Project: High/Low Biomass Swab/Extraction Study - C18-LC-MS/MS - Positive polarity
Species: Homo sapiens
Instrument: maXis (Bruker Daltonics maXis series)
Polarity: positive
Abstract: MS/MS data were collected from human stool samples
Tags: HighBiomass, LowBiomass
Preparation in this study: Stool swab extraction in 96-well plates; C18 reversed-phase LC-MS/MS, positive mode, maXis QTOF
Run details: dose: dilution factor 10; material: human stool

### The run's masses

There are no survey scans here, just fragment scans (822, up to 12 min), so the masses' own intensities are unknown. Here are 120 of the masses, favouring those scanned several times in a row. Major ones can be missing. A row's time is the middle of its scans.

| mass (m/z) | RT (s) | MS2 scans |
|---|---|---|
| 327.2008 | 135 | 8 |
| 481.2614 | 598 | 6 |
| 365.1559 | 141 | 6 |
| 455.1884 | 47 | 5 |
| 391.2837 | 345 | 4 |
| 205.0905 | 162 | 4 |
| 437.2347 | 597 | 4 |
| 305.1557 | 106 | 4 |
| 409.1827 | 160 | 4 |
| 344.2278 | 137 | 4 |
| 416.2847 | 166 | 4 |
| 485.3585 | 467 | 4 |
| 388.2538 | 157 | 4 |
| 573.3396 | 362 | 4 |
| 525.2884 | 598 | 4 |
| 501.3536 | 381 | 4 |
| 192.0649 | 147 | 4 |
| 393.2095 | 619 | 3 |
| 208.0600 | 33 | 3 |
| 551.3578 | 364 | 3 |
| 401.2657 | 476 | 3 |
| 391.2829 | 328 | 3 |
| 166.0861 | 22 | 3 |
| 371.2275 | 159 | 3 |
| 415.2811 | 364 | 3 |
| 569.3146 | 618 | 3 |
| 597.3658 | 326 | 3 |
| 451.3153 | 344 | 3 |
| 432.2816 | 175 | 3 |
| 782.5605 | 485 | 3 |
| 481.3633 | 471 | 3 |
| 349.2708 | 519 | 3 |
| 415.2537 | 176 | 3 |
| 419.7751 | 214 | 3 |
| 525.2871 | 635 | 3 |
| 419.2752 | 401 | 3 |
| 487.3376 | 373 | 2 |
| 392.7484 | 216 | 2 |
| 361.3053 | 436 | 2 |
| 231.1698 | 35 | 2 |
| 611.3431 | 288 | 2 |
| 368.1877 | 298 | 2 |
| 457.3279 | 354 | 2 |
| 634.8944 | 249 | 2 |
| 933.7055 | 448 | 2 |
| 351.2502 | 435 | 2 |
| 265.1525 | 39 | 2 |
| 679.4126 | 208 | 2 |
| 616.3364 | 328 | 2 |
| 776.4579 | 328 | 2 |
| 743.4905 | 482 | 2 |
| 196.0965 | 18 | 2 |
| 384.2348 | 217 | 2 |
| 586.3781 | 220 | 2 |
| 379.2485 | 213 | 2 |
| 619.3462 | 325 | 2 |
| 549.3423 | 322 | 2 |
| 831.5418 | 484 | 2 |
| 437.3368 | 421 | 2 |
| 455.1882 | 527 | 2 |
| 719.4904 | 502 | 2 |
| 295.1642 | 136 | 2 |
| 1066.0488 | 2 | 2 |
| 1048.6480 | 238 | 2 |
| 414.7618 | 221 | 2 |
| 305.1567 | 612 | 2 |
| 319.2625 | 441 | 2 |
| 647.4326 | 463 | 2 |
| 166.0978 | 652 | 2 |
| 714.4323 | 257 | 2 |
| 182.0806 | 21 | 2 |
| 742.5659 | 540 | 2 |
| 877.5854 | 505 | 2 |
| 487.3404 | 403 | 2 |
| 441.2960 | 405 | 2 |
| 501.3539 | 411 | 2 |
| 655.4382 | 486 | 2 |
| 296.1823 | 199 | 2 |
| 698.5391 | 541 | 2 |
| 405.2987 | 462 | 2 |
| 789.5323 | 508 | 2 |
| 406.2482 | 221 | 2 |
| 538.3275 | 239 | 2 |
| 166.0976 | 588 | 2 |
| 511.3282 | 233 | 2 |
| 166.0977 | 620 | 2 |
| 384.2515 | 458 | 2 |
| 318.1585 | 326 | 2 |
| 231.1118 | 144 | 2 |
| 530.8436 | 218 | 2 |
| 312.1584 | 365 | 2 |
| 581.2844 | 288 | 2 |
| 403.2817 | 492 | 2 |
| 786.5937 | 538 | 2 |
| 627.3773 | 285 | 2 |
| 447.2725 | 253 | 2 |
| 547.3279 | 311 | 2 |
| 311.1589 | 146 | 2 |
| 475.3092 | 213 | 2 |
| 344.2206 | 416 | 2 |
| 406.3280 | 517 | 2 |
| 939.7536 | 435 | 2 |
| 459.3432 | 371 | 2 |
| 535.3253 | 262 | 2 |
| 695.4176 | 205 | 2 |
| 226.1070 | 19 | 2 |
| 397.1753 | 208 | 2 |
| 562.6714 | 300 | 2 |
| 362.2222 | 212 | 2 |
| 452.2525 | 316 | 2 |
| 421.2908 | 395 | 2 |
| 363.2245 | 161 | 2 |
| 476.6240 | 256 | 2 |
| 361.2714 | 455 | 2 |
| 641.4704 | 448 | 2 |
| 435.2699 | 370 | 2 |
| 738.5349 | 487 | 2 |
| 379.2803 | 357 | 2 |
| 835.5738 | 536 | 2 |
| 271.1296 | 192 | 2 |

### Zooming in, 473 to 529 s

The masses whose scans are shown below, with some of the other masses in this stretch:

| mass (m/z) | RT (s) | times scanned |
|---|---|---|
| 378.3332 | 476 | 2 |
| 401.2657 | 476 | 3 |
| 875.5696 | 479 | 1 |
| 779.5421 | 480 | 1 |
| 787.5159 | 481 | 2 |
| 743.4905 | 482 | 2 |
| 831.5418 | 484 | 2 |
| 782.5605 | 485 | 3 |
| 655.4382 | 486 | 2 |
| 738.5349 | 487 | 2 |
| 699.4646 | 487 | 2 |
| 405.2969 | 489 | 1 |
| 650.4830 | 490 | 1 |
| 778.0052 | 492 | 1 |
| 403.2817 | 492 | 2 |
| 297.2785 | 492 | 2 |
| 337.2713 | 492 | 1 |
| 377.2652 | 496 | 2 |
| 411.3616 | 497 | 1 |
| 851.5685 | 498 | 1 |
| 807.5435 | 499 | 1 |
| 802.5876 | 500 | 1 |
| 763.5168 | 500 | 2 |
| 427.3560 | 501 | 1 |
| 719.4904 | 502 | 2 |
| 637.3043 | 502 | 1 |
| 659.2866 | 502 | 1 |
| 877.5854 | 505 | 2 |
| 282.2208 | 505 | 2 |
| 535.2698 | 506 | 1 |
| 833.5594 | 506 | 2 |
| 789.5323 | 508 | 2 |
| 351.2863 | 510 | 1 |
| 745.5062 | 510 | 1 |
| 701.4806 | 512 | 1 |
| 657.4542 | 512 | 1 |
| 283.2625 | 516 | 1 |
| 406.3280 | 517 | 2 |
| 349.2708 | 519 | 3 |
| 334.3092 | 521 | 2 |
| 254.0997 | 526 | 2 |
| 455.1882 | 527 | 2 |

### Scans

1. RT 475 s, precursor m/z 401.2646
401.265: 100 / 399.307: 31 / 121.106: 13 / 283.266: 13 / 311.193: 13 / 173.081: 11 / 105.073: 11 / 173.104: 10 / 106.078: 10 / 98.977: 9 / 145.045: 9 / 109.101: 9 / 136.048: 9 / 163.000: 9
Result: Best ion formula, uncertain: C23H38NaO4+.

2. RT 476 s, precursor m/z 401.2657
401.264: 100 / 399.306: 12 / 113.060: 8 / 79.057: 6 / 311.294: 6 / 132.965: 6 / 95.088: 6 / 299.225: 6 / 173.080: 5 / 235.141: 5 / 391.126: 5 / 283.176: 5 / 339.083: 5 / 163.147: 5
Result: Best ion formula, uncertain: C23H38NaO4+. This ion alone may not settle the call.

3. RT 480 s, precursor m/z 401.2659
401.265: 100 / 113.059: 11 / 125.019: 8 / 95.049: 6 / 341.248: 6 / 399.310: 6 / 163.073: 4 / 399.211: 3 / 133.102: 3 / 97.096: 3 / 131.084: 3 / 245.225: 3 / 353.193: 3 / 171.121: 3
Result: Best ion formula, uncertain: C23H38NaO4+. This ion alone may not settle the call.

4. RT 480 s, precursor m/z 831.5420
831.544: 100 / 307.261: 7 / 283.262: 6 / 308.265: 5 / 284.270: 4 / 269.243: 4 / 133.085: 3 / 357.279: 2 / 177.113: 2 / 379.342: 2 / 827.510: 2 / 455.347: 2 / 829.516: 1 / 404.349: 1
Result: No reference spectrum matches. Formula: undetermined.

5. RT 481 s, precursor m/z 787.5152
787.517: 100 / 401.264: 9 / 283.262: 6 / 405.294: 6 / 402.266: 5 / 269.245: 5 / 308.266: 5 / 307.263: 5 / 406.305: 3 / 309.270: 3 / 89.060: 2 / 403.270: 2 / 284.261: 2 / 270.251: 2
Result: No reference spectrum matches. Formula: undetermined. Small ions: 89.060 C4H9O2+.

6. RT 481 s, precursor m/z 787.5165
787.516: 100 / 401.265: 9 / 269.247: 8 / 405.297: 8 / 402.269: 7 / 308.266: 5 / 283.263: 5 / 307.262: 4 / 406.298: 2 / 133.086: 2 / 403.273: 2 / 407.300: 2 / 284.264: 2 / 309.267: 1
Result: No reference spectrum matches. Formula: undetermined. Small ions: 133.086 C6H13O3+.

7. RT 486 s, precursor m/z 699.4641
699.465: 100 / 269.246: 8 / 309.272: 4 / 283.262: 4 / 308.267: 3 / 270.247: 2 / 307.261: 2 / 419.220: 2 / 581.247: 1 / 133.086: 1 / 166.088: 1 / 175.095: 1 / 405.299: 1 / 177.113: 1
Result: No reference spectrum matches. Formula: undetermined. Small ions: 133.086 C6H13O3+.

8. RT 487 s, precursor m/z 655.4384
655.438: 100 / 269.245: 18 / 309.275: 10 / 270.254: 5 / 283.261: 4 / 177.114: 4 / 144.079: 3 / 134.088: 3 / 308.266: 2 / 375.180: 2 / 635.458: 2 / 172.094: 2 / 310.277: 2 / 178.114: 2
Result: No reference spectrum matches. Formula: undetermined.

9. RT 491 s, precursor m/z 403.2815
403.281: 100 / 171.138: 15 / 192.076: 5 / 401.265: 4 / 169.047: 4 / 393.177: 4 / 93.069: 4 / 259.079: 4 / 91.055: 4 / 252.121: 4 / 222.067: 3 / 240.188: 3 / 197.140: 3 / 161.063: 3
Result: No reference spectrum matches. Formula: undetermined. Small ions: 171.138 C10H19O2+, 93.069 C7H9+.

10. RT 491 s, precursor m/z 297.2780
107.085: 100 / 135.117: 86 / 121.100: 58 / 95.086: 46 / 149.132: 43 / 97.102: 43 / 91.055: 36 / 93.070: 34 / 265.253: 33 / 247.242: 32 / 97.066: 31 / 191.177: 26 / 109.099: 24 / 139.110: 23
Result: Ion C19H37O2+, likely [M+H]+ of C19H36O2; structure open. Estimated probability 0.80.
Fragment ions: 265.253 = C18H33O+ loss of CH4O; 247.242 = C18H31+; 149.132 = C11H17+; 135.117 = C10H15+; 121.100 = C9H13+; 107.085 = C8H11+; 97.102 = C7H13+; 95.086 = C7H11+; 93.070 = C7H9+

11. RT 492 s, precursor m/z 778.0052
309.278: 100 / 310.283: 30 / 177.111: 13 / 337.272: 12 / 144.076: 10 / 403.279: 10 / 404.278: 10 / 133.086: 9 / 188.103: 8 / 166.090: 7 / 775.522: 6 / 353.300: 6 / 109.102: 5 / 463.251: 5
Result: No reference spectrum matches. Formula: undetermined. Small ions: 133.086 C6H13O3+, 109.102 C8H13+.

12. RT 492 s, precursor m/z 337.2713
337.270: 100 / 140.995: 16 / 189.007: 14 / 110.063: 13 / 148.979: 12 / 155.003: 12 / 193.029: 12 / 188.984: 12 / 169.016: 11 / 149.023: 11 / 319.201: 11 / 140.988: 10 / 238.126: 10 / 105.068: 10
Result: Best ion formula, uncertain: C19H38NaO3+. This ion alone may not settle the call.

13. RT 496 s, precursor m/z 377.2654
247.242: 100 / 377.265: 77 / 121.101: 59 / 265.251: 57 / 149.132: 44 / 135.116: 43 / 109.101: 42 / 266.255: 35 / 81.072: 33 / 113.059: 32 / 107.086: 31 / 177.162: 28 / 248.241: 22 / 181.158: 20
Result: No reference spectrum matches. Formula candidates: C23H37O4+, score 0.33. Small ions: 149.132 C11H17+, 135.116 C10H15+, 121.101 C9H13+, 109.101 C8H13+, 107.086 C8H11+.

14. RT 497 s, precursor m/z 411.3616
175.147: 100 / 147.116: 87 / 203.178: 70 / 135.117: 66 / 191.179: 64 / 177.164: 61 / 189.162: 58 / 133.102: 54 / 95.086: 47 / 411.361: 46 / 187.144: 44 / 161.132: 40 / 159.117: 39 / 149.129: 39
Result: Ion C29H47O+, likely [M+H]+ of C29H46O; structure open. Estimated probability 0.81.
Candidates for C29H46O [M+H]+, with the chance of each: CC1(C)CCC2CCC3(C)C(=CCC4C5(C)CCC(=O)C(C)(C)C5CCC43C)C2C1 (29%); CC1CCC2(C)CCC3(C)C(=CCC4C5(C)CCC(=O)C(C)C5CCC43C)C2C1C (3%); something else (68%)
Fragment ions: 411.361 = C29H47O+ (precursor); 203.178 = C15H23+; 191.179 = C14H23+; 189.162 = C14H21+; 177.164 = C13H21+; 175.147 = C13H19+; 161.132 = C12H17+; 159.117 = C12H15+; 147.116 = C11H15+; 135.117 = C10H15+; 95.086 = C7H11+

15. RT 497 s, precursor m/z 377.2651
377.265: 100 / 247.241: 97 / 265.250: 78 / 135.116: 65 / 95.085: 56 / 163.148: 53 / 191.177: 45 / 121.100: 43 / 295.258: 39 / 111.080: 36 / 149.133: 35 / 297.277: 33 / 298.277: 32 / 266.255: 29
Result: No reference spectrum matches. Formula: undetermined. Small ions: 163.148 C12H19+, 149.133 C11H17+, 135.116 C10H15+, 95.085 C7H11+.

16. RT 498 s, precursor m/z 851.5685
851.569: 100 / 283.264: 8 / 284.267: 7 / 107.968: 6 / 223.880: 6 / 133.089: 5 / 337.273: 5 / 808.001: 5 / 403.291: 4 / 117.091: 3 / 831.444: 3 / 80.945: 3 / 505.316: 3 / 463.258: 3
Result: Best ion formula, uncertain: C42H84NaO15+. This ion alone may not settle the call.

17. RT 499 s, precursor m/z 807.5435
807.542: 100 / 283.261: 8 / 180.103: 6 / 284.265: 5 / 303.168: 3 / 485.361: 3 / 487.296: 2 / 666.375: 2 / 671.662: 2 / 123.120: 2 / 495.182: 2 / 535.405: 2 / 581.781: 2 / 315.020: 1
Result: The ion is C40H80NaO14+. This ion alone may not settle the call.

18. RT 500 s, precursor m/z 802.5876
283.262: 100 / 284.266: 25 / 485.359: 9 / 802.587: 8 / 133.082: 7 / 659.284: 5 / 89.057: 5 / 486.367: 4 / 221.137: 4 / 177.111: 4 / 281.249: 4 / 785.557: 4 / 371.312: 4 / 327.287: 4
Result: Tentatively CCCCCCCCCCCCCCCC(=O)OCCOCCOCCOCCOCCOCCOCCOCCOCCOCCOCCOCCO or a related isomer (C40H80O14, [M+NH4]+). Estimated probability 0.66.
Fragment ions: 802.587 = C40H84NO14+ (precursor); 785.557 = C40H81O14+ loss of NH3; 283.262 = C18H35O2+; 221.137 = C10H21O5+; 177.111 = C8H17O4+

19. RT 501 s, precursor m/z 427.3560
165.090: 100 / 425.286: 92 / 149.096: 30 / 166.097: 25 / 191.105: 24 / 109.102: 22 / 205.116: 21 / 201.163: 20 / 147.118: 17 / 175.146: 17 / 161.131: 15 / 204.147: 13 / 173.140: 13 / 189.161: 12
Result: The ion is C29H47O2+.

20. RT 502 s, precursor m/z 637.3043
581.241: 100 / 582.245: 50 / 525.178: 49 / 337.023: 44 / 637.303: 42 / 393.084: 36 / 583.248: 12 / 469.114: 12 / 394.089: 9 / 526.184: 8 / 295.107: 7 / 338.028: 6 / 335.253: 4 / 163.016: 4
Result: Best ion formula, uncertain: C33H51O8P2+. Estimated probability 0.58.
Candidates for C33H50O8P2 [M+H]+, with the chance of each: CC(C)(C)c1ccc(OP2(=O)OCC3(CO2)COP(=O)(Oc2ccc(C(C)(C)C)cc2C(C)(C)C)OC3)c(C(C)(C)C)c1 (47%); something else (53%)
Fragment ions: 637.303 = C33H51O8P2+ (precursor); 581.241 = C29H43O8P2+ loss of C4H8; 525.178 = C25H35O8P2+; 469.114 = C21H27O8P2+; 393.084 = C15H23O8P2+

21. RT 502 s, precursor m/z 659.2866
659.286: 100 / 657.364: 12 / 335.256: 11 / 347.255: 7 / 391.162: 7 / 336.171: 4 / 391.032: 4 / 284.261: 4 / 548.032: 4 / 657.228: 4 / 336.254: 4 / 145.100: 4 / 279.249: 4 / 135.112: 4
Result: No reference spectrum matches. Formula: undetermined. Small ions: 145.100 C11H13+.

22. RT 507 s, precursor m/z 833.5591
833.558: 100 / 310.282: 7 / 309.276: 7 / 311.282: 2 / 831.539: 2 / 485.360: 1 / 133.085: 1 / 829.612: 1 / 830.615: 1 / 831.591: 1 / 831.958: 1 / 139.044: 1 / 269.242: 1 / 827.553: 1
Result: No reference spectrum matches. Formula: undetermined.

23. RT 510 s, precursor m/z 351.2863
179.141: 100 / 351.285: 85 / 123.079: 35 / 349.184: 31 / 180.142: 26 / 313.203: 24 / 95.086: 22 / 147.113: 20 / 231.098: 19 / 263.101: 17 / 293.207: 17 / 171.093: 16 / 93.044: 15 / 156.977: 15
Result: Best ion formula, uncertain: C20H40NaO3+. This ion alone may not settle the call. Some main peaks are unassigned, so the spectrum may be mixed.

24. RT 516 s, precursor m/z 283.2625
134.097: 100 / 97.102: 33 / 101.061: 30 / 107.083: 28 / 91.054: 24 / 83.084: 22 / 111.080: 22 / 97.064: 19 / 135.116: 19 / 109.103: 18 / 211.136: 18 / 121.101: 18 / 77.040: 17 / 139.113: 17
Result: Best ion formula, uncertain: C18H35O2+. Some main peaks are unassigned, so the spectrum may be mixed.

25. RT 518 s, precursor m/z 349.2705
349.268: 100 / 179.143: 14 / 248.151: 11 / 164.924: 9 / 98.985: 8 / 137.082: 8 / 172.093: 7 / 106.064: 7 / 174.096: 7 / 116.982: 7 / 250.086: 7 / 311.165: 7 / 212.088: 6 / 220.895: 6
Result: Best ion formula, uncertain: C20H38NaO3+. This ion alone may not settle the call.

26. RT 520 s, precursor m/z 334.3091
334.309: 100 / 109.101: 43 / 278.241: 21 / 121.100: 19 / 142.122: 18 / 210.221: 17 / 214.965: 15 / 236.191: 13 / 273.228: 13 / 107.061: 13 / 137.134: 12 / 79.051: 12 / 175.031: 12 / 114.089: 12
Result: Best ion formula, uncertain: C22H40NO+.

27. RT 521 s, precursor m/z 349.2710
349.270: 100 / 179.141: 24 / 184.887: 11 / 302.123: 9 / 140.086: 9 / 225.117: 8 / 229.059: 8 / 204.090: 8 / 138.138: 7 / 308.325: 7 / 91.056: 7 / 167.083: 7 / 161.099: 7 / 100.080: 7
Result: Best ion formula, uncertain: C20H38NaO3+. This ion alone may not settle the call.

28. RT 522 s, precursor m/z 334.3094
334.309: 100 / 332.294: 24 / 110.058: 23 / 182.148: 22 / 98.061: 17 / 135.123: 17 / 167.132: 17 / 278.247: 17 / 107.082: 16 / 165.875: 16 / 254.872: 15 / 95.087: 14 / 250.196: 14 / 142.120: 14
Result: Best ion formula, uncertain: C22H40NO+. Some main peaks are unassigned, so the spectrum may be mixed.

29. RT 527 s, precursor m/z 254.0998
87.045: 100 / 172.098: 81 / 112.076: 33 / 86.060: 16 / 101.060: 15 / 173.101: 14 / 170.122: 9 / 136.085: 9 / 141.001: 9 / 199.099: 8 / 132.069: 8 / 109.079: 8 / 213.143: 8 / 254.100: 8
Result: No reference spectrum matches. Formula: undetermined. Small ions: 112.076 C6H10NO+, 101.060 C5H9O2+, 87.045 C4H7O2+, 86.060 C4H8NO+.

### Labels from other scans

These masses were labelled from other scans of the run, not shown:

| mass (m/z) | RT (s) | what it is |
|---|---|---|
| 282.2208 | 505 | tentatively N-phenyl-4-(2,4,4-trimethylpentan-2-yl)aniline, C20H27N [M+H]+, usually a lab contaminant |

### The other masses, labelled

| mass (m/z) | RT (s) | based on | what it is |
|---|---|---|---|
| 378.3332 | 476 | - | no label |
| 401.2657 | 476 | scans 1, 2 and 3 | tentatively C23H38NaO4+ |
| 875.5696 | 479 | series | probably an ethoxylated polymer, one of a series 44.026 Da apart in neutral mass |
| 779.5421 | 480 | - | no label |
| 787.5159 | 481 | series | probably an ethoxylated polymer, one of a series 44.026 Da apart in neutral mass |
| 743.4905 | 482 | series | probably an ethoxylated polymer, one of a series 44.026 Da apart in neutral mass |
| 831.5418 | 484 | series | probably an ethoxylated polymer, one of a series 44.026 Da apart in neutral mass |
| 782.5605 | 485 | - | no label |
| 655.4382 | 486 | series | probably an ethoxylated polymer, one of a series 44.026 Da apart in neutral mass |
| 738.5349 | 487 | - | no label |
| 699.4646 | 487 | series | probably an ethoxylated polymer, one of a series 44.026 Da apart in neutral mass |
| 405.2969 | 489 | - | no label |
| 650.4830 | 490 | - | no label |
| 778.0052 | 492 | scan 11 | no label |
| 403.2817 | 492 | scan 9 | no label |
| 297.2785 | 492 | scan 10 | probably C19H36O2 [M+H]+ |
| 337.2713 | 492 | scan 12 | tentatively C19H38NaO3+ |
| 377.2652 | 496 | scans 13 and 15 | no label |
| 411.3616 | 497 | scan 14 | probably C29H46O [M+H]+ |
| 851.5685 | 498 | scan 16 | tentatively C42H84NaO15+ |
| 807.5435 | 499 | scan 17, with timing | probably [M+Na]+ of the molecule that gives 802.5876 (C40H80O14), usually a lab contaminant |
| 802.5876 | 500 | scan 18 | tentatively CCCCCCCCCCCCCCCC(=O)OCCOCCOCCOCCOCCOCCOCCOCCOCCOCCOCCOCCO or an isomer, C40H80O14 [M+NH4]+, usually a lab contaminant |
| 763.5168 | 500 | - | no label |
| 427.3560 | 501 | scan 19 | probably C29H47O2+ |
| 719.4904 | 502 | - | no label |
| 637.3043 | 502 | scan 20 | tentatively C33H51O8P2+ |
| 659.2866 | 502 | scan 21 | no label |
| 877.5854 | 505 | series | probably an ethoxylated polymer, one of a series 44.026 Da apart in neutral mass |
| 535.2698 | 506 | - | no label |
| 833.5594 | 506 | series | probably an ethoxylated polymer, one of a series 44.026 Da apart in neutral mass |
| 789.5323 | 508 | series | probably an ethoxylated polymer, one of a series 44.026 Da apart in neutral mass |
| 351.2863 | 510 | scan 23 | tentatively C20H40NaO3+ (the spectrum may be mixed) |
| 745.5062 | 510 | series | probably an ethoxylated polymer, one of a series 44.026 Da apart in neutral mass |
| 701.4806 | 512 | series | probably an ethoxylated polymer, one of a series 44.026 Da apart in neutral mass |
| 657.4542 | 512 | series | probably an ethoxylated polymer, one of a series 44.026 Da apart in neutral mass |
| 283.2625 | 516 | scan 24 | tentatively C18H35O2+ (the spectrum may be mixed) |
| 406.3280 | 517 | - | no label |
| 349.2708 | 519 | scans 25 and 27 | tentatively C20H38NaO3+ |
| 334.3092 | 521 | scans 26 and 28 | tentatively C22H40NO+ |
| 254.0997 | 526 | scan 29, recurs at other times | no label (perhaps background, or a peak's tail) |
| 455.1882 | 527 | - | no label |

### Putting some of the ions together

- At 500 s, 2 masses probably come from one molecule, tentatively CCCCCCCCCCCCCCCC(=O)OCCOCCOCCOCCOCCOCCOCCOCCOCCOCCOCCOCCO or an isomer (C40H80O14), usually a lab contaminant: 802.5876 [M+NH4]+ and 807.5435 [M+Na]+.